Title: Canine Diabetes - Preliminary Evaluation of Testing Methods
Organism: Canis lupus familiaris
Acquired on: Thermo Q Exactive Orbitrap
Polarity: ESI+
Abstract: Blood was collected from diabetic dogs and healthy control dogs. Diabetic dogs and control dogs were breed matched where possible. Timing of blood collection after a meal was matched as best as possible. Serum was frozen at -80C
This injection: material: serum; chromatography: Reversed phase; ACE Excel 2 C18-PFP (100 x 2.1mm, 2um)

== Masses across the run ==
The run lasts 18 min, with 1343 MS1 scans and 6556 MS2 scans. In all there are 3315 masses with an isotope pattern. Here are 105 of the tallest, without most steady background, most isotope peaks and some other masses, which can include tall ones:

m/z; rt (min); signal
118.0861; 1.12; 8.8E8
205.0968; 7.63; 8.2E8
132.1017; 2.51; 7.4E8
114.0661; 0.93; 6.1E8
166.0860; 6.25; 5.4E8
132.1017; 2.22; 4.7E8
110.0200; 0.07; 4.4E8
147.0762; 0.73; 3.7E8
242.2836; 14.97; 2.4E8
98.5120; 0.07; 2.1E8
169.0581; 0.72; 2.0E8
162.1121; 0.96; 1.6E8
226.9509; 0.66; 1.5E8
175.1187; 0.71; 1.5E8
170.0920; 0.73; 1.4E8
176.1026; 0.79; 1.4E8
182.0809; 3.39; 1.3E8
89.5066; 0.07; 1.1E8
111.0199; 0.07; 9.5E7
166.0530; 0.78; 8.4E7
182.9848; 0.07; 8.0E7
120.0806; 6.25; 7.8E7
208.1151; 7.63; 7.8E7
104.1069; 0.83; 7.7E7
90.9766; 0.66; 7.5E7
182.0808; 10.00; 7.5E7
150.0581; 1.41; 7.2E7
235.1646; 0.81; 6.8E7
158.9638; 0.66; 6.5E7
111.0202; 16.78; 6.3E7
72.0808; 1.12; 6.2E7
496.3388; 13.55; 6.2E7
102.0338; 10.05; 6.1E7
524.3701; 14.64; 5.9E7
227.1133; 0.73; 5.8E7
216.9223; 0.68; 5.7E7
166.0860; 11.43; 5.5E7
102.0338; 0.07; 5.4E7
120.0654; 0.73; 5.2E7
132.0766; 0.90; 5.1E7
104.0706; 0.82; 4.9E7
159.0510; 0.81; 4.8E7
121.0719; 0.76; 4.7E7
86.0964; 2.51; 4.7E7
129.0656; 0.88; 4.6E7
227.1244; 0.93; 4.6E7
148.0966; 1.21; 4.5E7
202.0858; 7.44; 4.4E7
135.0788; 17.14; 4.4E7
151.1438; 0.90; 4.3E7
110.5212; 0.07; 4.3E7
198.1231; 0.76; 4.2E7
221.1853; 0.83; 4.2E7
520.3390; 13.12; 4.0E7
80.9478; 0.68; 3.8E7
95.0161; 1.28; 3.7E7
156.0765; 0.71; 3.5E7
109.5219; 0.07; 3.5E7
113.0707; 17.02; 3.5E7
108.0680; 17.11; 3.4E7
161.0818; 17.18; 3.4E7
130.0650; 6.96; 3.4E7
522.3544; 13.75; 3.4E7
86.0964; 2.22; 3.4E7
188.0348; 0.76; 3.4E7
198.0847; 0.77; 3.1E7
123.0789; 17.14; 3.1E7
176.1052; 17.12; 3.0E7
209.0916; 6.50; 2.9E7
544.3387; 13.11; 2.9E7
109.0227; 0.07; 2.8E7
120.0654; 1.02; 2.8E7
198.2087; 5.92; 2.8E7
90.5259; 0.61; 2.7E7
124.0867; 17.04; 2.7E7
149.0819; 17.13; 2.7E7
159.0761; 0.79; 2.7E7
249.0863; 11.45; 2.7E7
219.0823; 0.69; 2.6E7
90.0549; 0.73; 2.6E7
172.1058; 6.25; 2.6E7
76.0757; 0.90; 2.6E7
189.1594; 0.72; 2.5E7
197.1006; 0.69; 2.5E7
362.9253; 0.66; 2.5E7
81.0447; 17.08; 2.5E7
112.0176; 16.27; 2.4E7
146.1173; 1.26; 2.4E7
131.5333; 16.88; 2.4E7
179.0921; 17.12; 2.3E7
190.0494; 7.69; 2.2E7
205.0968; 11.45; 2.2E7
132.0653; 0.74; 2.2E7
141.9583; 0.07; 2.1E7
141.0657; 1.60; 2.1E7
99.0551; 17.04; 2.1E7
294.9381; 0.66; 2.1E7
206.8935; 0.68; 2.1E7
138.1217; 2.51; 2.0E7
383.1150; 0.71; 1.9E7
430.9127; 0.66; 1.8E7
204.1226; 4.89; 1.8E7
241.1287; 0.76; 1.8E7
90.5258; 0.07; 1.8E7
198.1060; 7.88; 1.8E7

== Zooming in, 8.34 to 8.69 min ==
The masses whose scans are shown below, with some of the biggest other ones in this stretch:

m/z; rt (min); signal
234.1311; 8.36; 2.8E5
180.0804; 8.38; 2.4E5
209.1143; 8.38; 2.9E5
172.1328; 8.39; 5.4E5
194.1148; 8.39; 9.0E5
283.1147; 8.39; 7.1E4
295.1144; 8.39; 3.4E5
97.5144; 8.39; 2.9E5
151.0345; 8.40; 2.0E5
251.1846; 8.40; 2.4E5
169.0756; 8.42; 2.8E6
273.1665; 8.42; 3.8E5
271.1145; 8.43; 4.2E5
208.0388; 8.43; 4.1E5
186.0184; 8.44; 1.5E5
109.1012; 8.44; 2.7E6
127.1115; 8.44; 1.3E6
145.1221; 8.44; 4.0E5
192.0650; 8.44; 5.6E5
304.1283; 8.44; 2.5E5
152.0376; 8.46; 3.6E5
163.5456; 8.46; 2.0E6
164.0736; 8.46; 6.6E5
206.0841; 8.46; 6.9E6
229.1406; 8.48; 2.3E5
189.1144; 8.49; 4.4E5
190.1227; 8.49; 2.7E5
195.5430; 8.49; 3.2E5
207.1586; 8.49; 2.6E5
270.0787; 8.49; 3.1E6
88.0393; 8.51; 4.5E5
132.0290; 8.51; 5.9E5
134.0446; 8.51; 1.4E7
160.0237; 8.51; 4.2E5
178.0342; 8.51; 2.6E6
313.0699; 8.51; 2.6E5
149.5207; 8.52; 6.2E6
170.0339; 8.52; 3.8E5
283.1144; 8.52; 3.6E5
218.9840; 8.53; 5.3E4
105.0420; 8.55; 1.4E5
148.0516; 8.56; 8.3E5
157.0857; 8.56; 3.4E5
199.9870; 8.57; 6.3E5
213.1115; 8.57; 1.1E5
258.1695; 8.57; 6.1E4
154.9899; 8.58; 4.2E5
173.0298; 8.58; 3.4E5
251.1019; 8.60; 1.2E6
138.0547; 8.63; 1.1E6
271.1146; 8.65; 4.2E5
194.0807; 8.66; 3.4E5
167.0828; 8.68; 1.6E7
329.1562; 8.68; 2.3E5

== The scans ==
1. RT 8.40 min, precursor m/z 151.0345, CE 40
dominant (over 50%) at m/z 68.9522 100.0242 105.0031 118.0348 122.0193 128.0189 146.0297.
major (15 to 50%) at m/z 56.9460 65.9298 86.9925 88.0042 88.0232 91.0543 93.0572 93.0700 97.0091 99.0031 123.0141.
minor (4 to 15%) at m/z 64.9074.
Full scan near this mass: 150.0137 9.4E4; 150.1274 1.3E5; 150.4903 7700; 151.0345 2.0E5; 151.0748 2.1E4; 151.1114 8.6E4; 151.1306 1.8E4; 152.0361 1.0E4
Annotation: Probably not a sample metabolite as such: magnesium adduct ion, MgC5H7N2O2+.

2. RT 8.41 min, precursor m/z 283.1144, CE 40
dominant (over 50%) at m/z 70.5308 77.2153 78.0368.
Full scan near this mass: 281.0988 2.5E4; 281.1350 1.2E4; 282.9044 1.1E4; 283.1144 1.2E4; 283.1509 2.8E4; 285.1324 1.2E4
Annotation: Ion formula probably C12H20NaO6+. A better scan would help confirm this. Much of the strong signal is not assigned to this ion. The spectrum may be mixed.

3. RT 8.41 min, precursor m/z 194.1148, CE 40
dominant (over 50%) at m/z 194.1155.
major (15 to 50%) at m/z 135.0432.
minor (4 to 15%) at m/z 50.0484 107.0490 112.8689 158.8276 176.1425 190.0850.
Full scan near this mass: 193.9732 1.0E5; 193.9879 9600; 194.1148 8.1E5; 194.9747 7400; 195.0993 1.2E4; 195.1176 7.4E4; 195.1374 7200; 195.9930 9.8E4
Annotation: The ion is C9H17NNaO2+. This ion alone may not settle the call.

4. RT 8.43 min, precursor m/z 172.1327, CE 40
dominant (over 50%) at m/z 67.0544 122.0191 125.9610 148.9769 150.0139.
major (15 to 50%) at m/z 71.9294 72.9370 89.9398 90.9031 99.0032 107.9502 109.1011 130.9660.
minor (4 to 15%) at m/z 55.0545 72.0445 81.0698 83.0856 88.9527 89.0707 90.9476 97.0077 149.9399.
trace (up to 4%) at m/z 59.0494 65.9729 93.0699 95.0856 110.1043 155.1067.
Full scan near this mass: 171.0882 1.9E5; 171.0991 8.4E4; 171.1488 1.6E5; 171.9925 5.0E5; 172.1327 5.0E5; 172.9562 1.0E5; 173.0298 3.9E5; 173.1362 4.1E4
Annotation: Ion formula probably C9H18NO2+. Much of the strong signal is not assigned to this ion. The spectrum may be mixed.

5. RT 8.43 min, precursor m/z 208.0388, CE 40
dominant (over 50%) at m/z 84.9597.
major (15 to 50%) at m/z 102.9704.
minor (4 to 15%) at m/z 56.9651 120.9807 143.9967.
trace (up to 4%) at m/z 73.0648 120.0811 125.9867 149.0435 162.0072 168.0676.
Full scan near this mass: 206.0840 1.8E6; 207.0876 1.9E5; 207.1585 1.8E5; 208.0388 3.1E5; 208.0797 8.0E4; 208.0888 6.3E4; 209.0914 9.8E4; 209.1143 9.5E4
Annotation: Reads as inorganic or metal-containing ion.

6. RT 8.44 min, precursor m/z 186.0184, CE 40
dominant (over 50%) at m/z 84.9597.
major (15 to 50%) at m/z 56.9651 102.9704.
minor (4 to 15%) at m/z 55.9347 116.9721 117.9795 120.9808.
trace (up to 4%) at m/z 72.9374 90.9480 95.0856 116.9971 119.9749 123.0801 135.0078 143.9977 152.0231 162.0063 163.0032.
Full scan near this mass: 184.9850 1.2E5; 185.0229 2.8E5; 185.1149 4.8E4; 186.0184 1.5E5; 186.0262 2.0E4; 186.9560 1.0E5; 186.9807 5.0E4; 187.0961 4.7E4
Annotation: Reads as inorganic or metal-containing ion.

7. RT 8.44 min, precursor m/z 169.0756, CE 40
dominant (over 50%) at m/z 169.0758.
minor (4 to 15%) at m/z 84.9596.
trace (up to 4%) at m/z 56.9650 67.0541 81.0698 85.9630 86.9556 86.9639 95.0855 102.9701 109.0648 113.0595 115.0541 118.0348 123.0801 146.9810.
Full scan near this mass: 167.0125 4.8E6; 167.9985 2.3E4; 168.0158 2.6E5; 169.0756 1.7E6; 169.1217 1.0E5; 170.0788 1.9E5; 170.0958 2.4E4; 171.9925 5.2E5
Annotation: No formula scored well. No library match.

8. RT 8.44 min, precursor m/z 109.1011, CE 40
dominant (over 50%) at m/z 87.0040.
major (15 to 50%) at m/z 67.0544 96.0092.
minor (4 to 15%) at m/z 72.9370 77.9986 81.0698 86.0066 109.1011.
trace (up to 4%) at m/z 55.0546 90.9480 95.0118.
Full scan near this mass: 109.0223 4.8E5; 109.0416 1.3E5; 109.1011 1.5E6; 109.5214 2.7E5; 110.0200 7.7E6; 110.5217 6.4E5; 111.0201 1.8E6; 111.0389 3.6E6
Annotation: The ion is C8H13+. This ion alone may not settle the call. Much of the strong signal is not assigned to this ion.

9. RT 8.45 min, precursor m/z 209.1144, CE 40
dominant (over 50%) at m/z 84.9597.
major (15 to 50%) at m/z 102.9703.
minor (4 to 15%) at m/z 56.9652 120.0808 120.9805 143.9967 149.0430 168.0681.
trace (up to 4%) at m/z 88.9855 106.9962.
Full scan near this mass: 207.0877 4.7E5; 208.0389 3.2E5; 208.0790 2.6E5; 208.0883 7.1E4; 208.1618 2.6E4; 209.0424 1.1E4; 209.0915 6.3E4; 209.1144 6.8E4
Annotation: Ion formula probably C10H18NaO3+. The call may need more than this one scan. Much of the strong signal is not assigned to this ion. The spectrum may be mixed.

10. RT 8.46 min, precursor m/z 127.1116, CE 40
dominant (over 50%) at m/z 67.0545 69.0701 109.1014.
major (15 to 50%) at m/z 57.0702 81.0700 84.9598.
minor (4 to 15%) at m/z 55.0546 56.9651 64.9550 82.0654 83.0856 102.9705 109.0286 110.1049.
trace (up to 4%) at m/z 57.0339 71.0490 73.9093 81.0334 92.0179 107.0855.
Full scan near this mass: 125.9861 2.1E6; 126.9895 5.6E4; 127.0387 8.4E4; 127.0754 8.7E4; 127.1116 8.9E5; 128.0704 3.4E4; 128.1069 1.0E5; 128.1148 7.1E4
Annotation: The ion is C8H15O+.
Ranked candidates:
- sulcatone, CC(=O)CCC=C(C)C as [M+H]+ 0.21
- 3,5-dimethylcyclohexanone, CC1CC(=O)CC(C)C1 as [M+H]+ 0.06
- 3,3-dimethylcyclohexan-1-one, CC1(C)CCCC(=O)C1 as [M+H]+ 0.05
- 1,2,2-trimethylcyclopentane-1,3-diol, CC1(O)CCC(O)C1(C)C as [M+H-H2O]+ 0.04
- 3,4,5-trimethylcyclopentane-1,2-diol, CC1C(C)C(O)C(O)C1C as [M+H-H2O]+ 0.03
- not listed 0.61
Assigned peaks:
- m/z 109.1014 C8H13+ loss of H2O
- m/z 83.0856 C6H11+ loss of C2H4O
- m/z 81.0700 C6H9+ loss of C2H6O
- m/z 69.0701 C5H9+ loss of C3H6O
- m/z 67.0545 C5H7+ loss of C3H8O
- m/z 57.0702 C4H9+ loss of C4H6O
- m/z 55.0546 C4H7+ loss of C4H8O

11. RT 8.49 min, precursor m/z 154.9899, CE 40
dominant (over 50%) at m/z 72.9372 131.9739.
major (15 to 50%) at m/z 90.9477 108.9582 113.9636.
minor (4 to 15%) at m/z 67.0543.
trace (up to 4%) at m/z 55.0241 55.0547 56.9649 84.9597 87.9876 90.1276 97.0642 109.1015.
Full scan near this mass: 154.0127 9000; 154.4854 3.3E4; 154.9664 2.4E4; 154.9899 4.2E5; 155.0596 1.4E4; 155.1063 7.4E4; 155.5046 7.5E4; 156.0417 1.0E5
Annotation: Reads as inorganic or metal-containing ion.

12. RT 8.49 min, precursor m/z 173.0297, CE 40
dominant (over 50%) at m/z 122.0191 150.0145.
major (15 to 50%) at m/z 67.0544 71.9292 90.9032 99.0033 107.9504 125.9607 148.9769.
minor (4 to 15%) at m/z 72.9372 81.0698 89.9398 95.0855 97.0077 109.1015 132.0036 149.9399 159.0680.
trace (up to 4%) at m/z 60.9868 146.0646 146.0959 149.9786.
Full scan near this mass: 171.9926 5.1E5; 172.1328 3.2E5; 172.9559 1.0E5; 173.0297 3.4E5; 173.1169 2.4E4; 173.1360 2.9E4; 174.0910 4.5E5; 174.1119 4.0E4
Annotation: No formula scored well. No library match.

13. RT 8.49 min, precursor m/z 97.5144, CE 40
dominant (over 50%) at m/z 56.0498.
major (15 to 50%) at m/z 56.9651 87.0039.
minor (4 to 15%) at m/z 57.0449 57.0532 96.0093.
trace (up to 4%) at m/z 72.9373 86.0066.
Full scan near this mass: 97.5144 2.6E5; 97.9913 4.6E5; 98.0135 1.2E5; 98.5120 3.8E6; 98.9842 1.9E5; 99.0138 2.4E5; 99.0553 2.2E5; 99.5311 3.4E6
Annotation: No formula scored well. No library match. The spectrum may be mixed.

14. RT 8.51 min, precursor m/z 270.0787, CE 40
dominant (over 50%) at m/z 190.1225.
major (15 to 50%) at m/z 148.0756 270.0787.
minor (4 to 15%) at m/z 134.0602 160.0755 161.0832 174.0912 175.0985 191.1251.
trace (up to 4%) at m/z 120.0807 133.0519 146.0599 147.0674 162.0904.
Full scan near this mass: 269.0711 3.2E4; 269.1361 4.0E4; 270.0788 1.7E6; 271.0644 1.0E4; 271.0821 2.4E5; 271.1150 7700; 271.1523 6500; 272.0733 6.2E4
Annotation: Ion formula probably C12H16NO4S+.
Ranked candidates for C12H15NO4S [M+H]+:
- CC1=CC(C)(C)Nc2ccc(OS(=O)(=O)O)cc21 (in silico) 0.13
- not listed 0.87
Assigned peaks:
- m/z 270.0787 precursor
- m/z 190.1225 C12H16NO+ loss of SO3
- m/z 174.0912 C11H12NO+ loss of CH4O3S
- m/z 160.0755 C10H10NO+
- m/z 148.0756 C9H10NO+
- m/z 134.0602 C8H8NO+

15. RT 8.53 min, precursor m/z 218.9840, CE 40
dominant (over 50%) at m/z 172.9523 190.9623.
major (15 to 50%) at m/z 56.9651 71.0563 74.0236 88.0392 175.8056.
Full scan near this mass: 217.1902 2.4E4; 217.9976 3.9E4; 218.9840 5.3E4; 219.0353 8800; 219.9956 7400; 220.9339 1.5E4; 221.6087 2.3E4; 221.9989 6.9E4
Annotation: Reads as inorganic or metal-containing ion.

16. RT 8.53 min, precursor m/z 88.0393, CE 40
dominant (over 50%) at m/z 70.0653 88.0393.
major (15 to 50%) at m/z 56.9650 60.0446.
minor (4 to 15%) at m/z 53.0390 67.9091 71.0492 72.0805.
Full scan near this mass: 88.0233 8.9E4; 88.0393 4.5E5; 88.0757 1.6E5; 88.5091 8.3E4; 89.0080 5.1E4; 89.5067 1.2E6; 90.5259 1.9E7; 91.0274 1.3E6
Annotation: The ion is C3H6NO2+. May be an in-source fragment.

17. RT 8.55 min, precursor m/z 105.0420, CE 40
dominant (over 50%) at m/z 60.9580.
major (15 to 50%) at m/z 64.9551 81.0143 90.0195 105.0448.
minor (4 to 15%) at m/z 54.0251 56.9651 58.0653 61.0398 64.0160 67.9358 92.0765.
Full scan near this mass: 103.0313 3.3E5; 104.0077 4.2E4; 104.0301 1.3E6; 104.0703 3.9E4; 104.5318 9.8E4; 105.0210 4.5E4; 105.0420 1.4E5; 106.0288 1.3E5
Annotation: The ion is C4H6N2Na+. This ion alone may not settle the call. Much of the strong signal is not assigned to this ion. The spectrum may be mixed.

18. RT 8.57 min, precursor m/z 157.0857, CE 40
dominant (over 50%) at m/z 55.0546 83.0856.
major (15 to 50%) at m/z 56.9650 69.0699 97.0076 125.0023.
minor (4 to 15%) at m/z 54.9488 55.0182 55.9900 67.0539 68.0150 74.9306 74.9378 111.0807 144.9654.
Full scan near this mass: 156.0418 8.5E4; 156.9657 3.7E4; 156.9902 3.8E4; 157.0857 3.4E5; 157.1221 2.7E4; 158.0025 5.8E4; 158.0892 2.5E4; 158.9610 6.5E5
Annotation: The ion is C8H13O3+.
Assigned peaks:
- m/z 111.0807 C7H11O+ loss of CH2O2
- m/z 83.0856 C6H11+ loss of C2H2O3
- m/z 69.0699 C5H9+ loss of C3H4O3
- m/z 67.0539 C5H7+ loss of C3H6O3
- m/z 55.0546 C4H7+
- m/z 55.0182 C3H3O+

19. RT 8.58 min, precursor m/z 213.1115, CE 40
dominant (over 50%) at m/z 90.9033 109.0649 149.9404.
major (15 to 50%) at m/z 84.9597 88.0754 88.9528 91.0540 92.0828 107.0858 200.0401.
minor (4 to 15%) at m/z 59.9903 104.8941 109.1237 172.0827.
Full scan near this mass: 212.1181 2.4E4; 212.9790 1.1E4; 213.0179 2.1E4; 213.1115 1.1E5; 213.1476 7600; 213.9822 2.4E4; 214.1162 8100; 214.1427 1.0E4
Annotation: Ion formula probably C11H17O4+. The call may need more than this one scan. Much of the strong signal is not assigned to this ion.

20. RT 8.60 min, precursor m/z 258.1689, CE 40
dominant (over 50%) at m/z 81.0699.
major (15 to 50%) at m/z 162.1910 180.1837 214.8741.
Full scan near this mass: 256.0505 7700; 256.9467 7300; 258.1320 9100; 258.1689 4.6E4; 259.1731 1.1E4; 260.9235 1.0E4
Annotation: Ion formula probably C13H24NO4+. A better scan would help confirm this. Much of the strong signal is not assigned to this ion.

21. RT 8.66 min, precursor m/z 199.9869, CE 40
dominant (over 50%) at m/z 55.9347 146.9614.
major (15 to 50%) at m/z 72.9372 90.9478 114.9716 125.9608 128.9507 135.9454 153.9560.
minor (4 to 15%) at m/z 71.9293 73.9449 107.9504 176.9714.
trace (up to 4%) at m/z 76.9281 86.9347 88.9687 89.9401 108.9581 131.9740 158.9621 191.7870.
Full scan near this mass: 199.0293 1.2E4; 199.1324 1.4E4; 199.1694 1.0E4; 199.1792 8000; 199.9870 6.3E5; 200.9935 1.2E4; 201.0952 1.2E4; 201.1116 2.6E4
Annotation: Reads as inorganic or metal-containing ion.

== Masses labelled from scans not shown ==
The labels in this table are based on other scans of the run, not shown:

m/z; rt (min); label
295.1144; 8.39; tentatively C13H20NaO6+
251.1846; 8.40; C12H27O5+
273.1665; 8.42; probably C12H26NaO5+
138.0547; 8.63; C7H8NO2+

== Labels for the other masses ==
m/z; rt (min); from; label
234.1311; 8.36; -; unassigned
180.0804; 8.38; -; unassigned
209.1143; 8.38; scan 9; tentatively C10H18NaO3+ (the spectrum may be mixed)
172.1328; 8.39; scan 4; tentatively C9H18NO2+ (the spectrum may be mixed)
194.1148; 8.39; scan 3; probably C9H17NNaO2+
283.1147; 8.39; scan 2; tentatively C12H20NaO6+ (the spectrum may be mixed)
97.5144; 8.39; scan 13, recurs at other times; unassigned (perhaps background, or a peak's tail)
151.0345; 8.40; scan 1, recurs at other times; probably a magnesium adduct ion (perhaps background, or a peak's tail)
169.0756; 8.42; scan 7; unassigned
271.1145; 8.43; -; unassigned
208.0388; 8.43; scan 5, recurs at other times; probably an inorganic or metal-containing ion (perhaps background, or a peak's tail)
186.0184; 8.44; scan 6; probably an inorganic or metal-containing ion
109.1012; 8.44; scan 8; probably C8H13+ (the spectrum may be mixed)
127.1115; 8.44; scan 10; C8H15O+
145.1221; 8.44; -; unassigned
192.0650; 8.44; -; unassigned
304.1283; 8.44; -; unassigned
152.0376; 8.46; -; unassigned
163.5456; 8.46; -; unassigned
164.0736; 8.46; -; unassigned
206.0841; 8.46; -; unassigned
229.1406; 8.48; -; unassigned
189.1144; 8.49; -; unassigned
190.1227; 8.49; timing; probably an in-source fragment of the molecule that gives 270.0787 (tentatively C12H16NO4S+)
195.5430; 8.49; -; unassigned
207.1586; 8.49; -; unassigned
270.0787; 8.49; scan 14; tentatively C12H16NO4S+
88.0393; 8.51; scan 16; probably C3H6NO2+
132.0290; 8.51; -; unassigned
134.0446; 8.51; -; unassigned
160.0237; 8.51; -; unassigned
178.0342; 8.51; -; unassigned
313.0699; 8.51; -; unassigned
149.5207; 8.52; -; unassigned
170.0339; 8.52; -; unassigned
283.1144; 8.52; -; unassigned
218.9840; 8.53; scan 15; probably an inorganic or metal-containing ion
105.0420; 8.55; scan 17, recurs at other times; probably C4H6N2Na+ (the spectrum may be mixed) (perhaps background, or a peak's tail)
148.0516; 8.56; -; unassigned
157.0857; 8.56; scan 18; C8H13O3+
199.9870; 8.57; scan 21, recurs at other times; probably an inorganic or metal-containing ion (perhaps background, or a peak's tail)
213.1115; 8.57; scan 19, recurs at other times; tentatively C11H17O4+ (the spectrum may be mixed) (perhaps background, or a peak's tail)
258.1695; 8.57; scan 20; tentatively C13H24NO4+ (the spectrum may be mixed)
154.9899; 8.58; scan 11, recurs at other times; probably an inorganic or metal-containing ion (perhaps background, or a peak's tail)
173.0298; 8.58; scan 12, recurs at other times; unassigned (perhaps background, or a peak's tail)
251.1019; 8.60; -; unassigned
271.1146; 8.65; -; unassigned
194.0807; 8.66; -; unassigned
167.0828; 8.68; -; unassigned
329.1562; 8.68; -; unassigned